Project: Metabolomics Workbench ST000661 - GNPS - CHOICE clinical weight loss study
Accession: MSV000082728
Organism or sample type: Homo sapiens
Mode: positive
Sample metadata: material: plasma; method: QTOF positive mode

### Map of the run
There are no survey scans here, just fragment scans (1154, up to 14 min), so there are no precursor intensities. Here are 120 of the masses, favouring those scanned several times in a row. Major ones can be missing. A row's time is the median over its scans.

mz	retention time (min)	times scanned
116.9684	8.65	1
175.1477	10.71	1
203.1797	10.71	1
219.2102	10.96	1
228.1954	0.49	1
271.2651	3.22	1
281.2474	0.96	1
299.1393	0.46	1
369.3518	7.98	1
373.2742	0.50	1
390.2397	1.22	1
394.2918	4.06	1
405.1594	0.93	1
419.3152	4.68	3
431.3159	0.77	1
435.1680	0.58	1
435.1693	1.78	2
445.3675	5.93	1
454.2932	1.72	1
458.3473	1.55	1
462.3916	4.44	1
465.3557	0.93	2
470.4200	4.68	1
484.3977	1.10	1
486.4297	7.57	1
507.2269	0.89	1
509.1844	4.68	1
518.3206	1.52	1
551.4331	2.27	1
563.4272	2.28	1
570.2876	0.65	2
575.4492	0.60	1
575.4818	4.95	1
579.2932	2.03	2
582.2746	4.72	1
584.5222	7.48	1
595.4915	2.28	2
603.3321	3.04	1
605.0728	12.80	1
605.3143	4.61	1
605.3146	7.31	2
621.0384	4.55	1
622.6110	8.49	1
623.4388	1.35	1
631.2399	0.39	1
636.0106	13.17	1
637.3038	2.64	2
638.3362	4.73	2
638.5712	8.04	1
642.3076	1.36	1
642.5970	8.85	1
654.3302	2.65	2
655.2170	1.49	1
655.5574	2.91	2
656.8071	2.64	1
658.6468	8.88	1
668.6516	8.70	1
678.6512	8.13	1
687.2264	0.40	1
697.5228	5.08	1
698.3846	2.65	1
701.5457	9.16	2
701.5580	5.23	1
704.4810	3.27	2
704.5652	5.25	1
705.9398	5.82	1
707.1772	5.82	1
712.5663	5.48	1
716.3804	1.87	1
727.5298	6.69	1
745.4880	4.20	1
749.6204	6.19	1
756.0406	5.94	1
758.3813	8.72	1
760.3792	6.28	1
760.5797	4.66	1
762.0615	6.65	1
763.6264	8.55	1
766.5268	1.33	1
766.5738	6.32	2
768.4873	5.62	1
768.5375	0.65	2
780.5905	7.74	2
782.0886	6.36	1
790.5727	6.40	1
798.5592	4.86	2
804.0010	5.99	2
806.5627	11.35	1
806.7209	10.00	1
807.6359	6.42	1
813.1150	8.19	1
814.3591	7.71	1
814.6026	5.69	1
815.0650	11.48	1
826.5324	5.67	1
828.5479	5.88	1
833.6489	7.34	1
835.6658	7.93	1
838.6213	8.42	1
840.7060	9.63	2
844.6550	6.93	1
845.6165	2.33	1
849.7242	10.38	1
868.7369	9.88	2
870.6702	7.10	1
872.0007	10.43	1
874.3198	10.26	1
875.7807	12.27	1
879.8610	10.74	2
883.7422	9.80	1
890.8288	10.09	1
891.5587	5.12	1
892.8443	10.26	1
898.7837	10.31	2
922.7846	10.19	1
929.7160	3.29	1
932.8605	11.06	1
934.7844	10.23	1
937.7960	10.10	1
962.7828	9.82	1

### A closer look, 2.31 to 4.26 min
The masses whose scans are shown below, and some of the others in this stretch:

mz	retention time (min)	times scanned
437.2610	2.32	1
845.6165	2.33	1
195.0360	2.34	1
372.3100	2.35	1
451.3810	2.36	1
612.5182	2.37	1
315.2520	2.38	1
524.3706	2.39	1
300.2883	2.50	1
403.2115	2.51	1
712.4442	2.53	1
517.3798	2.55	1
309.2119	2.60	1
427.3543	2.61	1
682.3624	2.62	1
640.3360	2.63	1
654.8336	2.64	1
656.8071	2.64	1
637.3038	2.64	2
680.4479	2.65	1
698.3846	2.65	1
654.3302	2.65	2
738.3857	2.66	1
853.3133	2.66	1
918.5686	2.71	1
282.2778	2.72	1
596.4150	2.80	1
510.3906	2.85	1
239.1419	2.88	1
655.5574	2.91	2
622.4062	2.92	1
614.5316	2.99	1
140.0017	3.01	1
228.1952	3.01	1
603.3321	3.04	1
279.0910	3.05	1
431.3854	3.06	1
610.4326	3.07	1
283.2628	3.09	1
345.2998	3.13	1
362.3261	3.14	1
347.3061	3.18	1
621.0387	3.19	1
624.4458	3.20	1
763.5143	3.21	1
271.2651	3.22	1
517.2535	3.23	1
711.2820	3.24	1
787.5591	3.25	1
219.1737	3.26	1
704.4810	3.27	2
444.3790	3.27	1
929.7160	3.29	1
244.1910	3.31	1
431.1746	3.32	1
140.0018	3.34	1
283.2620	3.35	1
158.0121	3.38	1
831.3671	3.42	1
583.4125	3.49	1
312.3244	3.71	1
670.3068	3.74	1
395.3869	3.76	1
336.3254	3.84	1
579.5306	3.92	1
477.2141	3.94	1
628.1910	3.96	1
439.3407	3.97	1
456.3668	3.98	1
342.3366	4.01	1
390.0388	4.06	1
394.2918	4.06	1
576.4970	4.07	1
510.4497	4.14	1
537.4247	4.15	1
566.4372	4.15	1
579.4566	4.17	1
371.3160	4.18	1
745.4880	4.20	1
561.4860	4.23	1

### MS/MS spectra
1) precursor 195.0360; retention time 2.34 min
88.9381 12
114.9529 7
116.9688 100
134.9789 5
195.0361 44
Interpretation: Likely inorganic or metal-containing ion.

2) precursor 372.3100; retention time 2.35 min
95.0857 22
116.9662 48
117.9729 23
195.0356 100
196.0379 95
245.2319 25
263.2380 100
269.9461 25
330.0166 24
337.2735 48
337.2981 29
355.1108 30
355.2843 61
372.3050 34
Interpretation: Composition C21H42NO4+; not identified further.

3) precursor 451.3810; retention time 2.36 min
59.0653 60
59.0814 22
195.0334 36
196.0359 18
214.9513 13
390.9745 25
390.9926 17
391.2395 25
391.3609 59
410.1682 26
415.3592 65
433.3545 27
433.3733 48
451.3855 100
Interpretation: Neutral losses: H2O to 433.3733, C2H4O2 to 391.3609.

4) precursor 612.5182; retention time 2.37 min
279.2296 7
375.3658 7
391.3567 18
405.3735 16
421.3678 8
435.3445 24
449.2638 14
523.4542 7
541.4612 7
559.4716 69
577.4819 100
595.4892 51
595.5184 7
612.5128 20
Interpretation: C36H70NO6+; most likely C36H66O6 as [M+NH4]+. No structure assigned.
Annotated peaks:
  577.4819 = C36H65O5+ (loss of H2O + NH3)
  559.4716 = C36H63O4+ (loss of 2 H2O + NH3)
  541.4612 = C36H61O3+
  523.4542 = C36H59O2+
  421.3678 = C27H49O3+
  405.3735 = C27H49O2+
  391.3567 = C26H47O2+

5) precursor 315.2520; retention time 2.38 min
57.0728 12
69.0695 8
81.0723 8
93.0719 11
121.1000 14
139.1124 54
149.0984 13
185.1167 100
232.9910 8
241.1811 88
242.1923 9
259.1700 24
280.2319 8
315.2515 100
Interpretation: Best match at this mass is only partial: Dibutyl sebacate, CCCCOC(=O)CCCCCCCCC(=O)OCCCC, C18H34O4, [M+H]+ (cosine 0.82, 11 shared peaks). Ranked ion formulas (unconfirmed): C18H35O4+, score 0.61. If right, neutral C18H34O4, [M+H]+. Assuming C18H35O4+: fragment formulas: 241.1811 C14H25O3+, 185.1167 C10H17O3+, 139.1124 C9H15O+, 69.0695 C5H9+.

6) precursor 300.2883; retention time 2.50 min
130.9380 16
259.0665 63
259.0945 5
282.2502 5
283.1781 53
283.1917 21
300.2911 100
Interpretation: Tentative composition C18H38NO2+. Much of the strong signal is not assigned to this ion.

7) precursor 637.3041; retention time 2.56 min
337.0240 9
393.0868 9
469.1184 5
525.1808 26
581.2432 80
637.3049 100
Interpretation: Tentative composition C33H51O8P2+. Another ion of the same compound would help confirm this.
Annotated peaks:
  637.3049 = C33H51O8P2+ precursor
  581.2432 = C29H43O8P2+ (loss of C4H8)
  525.1808 = C25H35O8P2+
  469.1184 = C21H27O8P2+
  393.0868 = C15H23O8P2+
  337.0240 = C11H15O8P2+

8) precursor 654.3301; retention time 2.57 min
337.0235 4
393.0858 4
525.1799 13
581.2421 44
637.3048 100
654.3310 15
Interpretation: [M+NH4]+ of C33H50O8P2; best candidate, uncertain: CC(C)(C)c1ccc(OP2(=O)OCC3(CO2)COP(=O)(Oc2ccc(C(C)(C)C)cc2C(C)(C)C)OC3)c(C(C)(C)C)c1.
Candidates for C33H50O8P2 [M+NH4]+, with the chance of each:
  CC(C)(C)c1ccc(OP2(=O)OCC3(CO2)COP(=O)(Oc2ccc(C(C)(C)C)cc2C(C)(C)C)OC3)c(C(C)(C)C)c1 0.63
  something else 0.37
Annotated peaks:
  654.3310 = C33H54NO8P2+ precursor
  637.3048 = C33H51O8P2+ (loss of NH3)
  581.2421 = C29H43O8P2+ (loss of C4H11N)
  525.1799 = C25H35O8P2+

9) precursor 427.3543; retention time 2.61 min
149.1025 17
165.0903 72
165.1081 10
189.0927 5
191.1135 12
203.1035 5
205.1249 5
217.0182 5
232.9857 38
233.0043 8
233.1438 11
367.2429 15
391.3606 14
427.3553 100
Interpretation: Tentative composition C29H47O2+. A better scan would help confirm this.

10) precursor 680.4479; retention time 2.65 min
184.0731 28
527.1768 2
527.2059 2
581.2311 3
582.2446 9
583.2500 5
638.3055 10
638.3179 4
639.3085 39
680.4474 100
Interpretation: Tentative composition C34H67NO10P+.

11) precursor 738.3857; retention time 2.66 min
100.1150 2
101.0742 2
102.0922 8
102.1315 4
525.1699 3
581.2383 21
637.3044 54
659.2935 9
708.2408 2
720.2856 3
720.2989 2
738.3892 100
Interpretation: Ranked ion formulas (unconfirmed): C41H56NO11+, score 0.09. Fragments with one fitting formula: 102.0922 C5H12NO+.

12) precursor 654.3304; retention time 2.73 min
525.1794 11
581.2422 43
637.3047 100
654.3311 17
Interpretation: [M+NH4]+ of C33H50O8P2; best candidate, uncertain: CC(C)(C)c1ccc(OP2(=O)OCC3(CO2)COP(=O)(Oc2ccc(C(C)(C)C)cc2C(C)(C)C)OC3)c(C(C)(C)C)c1.
Candidates for C33H50O8P2 [M+NH4]+, with the chance of each:
  CC(C)(C)c1ccc(OP2(=O)OCC3(CO2)COP(=O)(Oc2ccc(C(C)(C)C)cc2C(C)(C)C)OC3)c(C(C)(C)C)c1 0.63
  something else 0.37
Annotated peaks:
  654.3311 = C33H54NO8P2+ precursor
  637.3047 = C33H51O8P2+ (loss of NH3)
  581.2422 = C29H43O8P2+ (loss of C4H11N)
  525.1794 = C25H35O8P2+

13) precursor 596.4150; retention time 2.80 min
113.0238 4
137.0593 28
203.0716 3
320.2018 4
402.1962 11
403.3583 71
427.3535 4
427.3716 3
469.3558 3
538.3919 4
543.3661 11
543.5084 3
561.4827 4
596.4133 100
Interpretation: C33H58NO8+; most likely C33H54O8 as [M+NH4]+. No structure assigned.
Annotated peaks:
  596.4133 = C33H58NO8+ precursor
  543.3661 = C33H51O6+ (loss of 2 H2O + NH3)
  403.3583 = C27H47O2+
  320.2018 = C22H26NO+
  203.0716 = C12H11O3+
  137.0593 = C8H9O2+
  113.0238 = C5H5O3+

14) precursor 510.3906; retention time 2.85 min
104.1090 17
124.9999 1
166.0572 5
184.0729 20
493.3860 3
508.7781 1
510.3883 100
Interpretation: Lipid LPC O-18:0 (C26H56NO6P, [M+H]+), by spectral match. (ether lysophosphatidylcholine).
Annotated peaks:
  510.3883 = C26H57NO6P+ precursor
  184.0729 = C5H15NO4P+
  124.9999 = C2H6O4P+

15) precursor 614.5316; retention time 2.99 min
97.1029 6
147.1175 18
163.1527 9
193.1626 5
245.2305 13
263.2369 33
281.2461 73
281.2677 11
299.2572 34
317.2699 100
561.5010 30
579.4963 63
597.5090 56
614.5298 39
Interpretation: Composition C36H72NO6+; not identified further.
Annotated peaks:
  614.5298 = C36H72NO6+ precursor
  597.5090 = C36H69O6+ (loss of NH3)
  579.4963 = C36H67O5+ (loss of H2O + NH3)
  317.2699 = C18H37O4+
  299.2572 = C18H35O3+
  263.2369 = C18H31O+
  147.1175 = C11H15+

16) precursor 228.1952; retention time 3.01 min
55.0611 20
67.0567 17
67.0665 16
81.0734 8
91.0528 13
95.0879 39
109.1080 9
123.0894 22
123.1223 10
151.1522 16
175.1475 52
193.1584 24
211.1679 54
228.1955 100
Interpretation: Composition C13H26NO2+; not identified further. A better scan would help confirm this.

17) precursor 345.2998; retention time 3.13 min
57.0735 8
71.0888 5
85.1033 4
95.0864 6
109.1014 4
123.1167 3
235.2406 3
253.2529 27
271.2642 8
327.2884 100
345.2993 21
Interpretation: Composition C20H41O4+; not identified further. Likely class: Glycerolipids.
Annotated peaks:
  345.2993 = C20H41O4+ precursor
  327.2884 = C20H39O3+ (loss of H2O)
  271.2642 = C17H35O2+ (loss of C3H6O2)
  253.2529 = C17H33O+ (loss of C3H8O3)
  95.0864 = C7H11+

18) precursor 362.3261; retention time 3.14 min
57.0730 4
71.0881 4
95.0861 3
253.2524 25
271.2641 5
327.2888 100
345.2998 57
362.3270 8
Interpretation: Likely the lipid MG 17:0 (C20H40O4, [M+NH4]+).
Annotated peaks:
  362.3270 = C20H44NO4+ precursor
  345.2998 = C20H41O4+ (loss of NH3)
  327.2888 = C20H39O3+ (loss of H2O + NH3)
  271.2641 = C17H35O2+ (loss of C3H9NO2)
  253.2524 = C17H33O+

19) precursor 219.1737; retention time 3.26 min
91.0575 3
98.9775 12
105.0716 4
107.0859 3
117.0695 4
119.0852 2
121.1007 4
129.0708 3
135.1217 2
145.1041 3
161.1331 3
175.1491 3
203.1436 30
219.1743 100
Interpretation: Composition C15H23O+; not identified further.
Annotated peaks:
  219.1743 = C15H23O+ precursor
  203.1436 = C14H19O+ (loss of CH4)
  175.1491 = C13H19+ (loss of C2H4O)
  161.1331 = C12H17+ (loss of C3H6O)
  121.1007 = C9H13+ (loss of C6H10O)
  119.0852 = C9H11+
  117.0695 = C9H9+
  107.0859 = C8H11+

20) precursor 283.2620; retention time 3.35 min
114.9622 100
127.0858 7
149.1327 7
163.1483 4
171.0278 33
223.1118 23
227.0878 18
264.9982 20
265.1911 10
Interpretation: Composition C18H35O2+; not identified further. A better scan would help confirm this. Much of the strong signal is not assigned to this ion.

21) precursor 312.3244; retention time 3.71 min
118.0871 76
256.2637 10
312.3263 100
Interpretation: Tentative composition C20H42NO+. A better scan would help confirm this.

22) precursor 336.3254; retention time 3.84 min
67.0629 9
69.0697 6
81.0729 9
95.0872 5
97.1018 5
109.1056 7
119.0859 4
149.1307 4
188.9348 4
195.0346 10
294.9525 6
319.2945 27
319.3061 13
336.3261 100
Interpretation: Tentative composition C22H42NO+.

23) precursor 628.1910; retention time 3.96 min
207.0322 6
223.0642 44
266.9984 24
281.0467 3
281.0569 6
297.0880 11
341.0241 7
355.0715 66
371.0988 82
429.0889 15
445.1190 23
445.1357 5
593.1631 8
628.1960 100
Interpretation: Likely siloxane background ion.

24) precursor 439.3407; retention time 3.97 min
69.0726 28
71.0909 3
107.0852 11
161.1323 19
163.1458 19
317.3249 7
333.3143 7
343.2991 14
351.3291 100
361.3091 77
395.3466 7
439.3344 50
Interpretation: Fragments with one fitting formula: 161.1323 C12H17+, 107.0852 C8H11+.

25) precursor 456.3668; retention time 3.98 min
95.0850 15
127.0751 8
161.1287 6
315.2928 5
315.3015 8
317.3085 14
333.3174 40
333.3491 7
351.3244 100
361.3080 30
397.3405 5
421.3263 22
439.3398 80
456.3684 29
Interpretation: Tentative composition C26H50NO5+. Another ion of the same compound would help confirm this.

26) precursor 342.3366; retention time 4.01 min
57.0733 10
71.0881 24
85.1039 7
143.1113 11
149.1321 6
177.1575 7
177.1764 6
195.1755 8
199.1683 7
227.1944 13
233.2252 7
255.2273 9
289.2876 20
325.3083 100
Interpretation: Tentative composition C21H44NO2+.

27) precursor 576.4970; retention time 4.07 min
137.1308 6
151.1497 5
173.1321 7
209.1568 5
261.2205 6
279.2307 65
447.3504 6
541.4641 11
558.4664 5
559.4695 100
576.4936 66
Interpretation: Ranked ion formulas (unconfirmed): C34H67NNaO4+, score 0.09. Neutral losses: H2O + NH3 to 541.4641.

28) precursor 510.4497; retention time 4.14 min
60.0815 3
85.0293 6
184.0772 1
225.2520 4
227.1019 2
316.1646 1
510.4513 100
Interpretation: Tentative composition C31H60NO4+.
Annotated peaks:
  510.4513 = C31H60NO4+ precursor
  85.0293 = C4H5O2+
  60.0815 = C3H10N+

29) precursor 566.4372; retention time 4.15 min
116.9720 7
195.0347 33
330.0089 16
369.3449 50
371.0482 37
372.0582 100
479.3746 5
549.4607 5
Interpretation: Tentative composition C33H60NO6+. A better scan would help confirm this. Much of the strong signal is not assigned to this ion.

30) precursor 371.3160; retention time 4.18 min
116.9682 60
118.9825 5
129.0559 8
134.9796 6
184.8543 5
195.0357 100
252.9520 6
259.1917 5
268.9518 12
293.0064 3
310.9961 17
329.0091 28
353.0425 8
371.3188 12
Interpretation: Tentative composition C22H43O4+. A better scan would help confirm this. Much of the strong signal is not assigned to this ion.

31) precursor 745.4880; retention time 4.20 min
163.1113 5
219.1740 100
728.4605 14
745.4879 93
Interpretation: [M+NH4]+ of C44H61N3O6; best candidate, uncertain: CC(C)(C)c1cc(Cn2c(=O)n(Cc3cc(C(C)(C)C)c(O)c(C(C)(C)C)c3)c(=O)n(Cc3cc(C(C)(C)C)c(O)c(C(C)(C)C)c3)c2=O)ccc1O. Likely class: Benzene and substituted derivatives.
Candidates for C44H61N3O6 [M+NH4]+, with the chance of each:
  CC(C)(C)c1cc(Cn2c(=O)n(Cc3cc(C(C)(C)C)c(O)c(C(C)(C)C)c3)c(=O)n(Cc3cc(C(C)(C)C)c(O)c(C(C)(C)C)c3)c2=O)ccc1O 0.67
  something else 0.33
Annotated peaks:
  745.4879 = C44H65N4O6+ precursor
  219.1740 = C15H23O+
  163.1113 = C11H15O+

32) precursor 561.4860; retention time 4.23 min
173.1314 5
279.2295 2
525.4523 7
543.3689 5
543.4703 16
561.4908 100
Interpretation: Tentative composition C36H65O4+.

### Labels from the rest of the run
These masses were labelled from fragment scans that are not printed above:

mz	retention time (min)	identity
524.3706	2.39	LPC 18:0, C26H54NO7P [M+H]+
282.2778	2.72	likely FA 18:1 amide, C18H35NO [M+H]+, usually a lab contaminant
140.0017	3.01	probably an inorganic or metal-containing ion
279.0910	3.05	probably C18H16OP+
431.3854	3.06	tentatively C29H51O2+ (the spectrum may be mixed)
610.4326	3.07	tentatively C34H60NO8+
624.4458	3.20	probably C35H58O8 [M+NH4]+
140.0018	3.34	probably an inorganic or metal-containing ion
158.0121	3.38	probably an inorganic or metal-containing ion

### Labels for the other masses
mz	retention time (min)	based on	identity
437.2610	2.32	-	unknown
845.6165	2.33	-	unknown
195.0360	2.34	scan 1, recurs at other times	probably an inorganic or metal-containing ion (perhaps background, or a peak's tail)
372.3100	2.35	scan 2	probably C21H42NO4+
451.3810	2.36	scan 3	unknown
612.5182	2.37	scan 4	probably C36H66O6 [M+NH4]+
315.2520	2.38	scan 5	unknown
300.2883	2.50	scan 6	tentatively C18H38NO2+ (the spectrum may be mixed)
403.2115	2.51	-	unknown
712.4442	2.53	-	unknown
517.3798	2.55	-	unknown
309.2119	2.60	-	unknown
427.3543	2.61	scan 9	tentatively C29H47O2+
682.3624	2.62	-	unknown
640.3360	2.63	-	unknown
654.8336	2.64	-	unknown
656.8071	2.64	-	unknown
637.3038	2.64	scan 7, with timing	probably [M+H]+ of the molecule that gives 654.3302 (C33H50O8P2), usually a lab contaminant
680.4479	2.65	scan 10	tentatively C34H67NO10P+
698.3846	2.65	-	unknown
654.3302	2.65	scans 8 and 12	tentatively CC(C)(C)c1ccc(OP2(=O)OCC3(CO2)COP(=O)(Oc2ccc(C(C)(C)C)cc2C(C)(C)C)OC3)c(C(C)(C)C)c1, C33H50O8P2 [M+NH4]+, usually a lab contaminant
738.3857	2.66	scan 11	unknown
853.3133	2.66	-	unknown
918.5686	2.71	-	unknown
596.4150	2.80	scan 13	probably C33H54O8 [M+NH4]+
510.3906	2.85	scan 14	putatively LPC O-18:0, C26H56NO6P [M+H]+
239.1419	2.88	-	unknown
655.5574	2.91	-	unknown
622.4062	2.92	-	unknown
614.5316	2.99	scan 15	C36H72NO6+
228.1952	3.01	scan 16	probably C13H26NO2+
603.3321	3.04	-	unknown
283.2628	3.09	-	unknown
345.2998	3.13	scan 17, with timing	probably [M+H]+ of the molecule that gives 362.3261 (likely MG 17:0)
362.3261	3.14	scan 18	likely MG 17:0, C20H40O4 [M+NH4]+
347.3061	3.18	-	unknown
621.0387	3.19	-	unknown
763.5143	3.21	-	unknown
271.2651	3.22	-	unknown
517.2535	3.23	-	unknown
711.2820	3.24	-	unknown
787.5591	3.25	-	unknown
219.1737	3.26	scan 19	C15H23O+
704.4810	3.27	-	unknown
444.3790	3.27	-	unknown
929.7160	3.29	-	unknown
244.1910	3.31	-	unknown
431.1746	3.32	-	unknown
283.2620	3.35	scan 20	probably C18H35O2+ (the spectrum may be mixed)
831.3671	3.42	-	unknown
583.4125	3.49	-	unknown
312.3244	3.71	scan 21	tentatively C20H42NO+
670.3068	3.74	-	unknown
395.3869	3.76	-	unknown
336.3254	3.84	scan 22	tentatively C22H42NO+
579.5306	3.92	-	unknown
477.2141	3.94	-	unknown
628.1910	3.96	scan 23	probably a siloxane background ion
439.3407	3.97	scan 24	unknown
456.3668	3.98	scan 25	tentatively C26H50NO5+
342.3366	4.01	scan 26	tentatively C21H44NO2+
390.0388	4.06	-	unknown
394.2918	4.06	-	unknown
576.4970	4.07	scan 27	unknown
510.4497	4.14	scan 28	tentatively C31H60NO4+
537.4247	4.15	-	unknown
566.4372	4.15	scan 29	tentatively C33H60NO6+ (the spectrum may be mixed)
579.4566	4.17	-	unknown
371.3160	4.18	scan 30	tentatively C22H43O4+ (the spectrum may be mixed)
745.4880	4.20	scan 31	tentatively CC(C)(C)c1cc(Cn2c(=O)n(Cc3cc(C(C)(C)C)c(O)c(C(C)(C)C)c3)c(=O)n(Cc3cc(C(C)(C)C)c(O)c(C(C)(C)C)c3)c2=O)ccc1O, C44H61N3O6 [M+NH4]+, usually a lab contaminant
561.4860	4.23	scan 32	tentatively C36H65O4+

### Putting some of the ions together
- At 2.65 min, 2 masses probably come from one molecule, tentatively CC(C)(C)c1ccc(OP2(=O)OCC3(CO2)COP(=O)(Oc2ccc(C(C)(C)C)cc2C(C)(C)C)OC3)c(C(C)(C)C)c1 (C33H50O8P2), usually a lab contaminant: 654.3302 [M+NH4]+ and 637.3038 [M+H]+.
- At 3.14 min, 2 masses probably come from one molecule, likely MG 17:0 (C20H40O4): 362.3261 [M+NH4]+ and 345.2998 [M+H]+.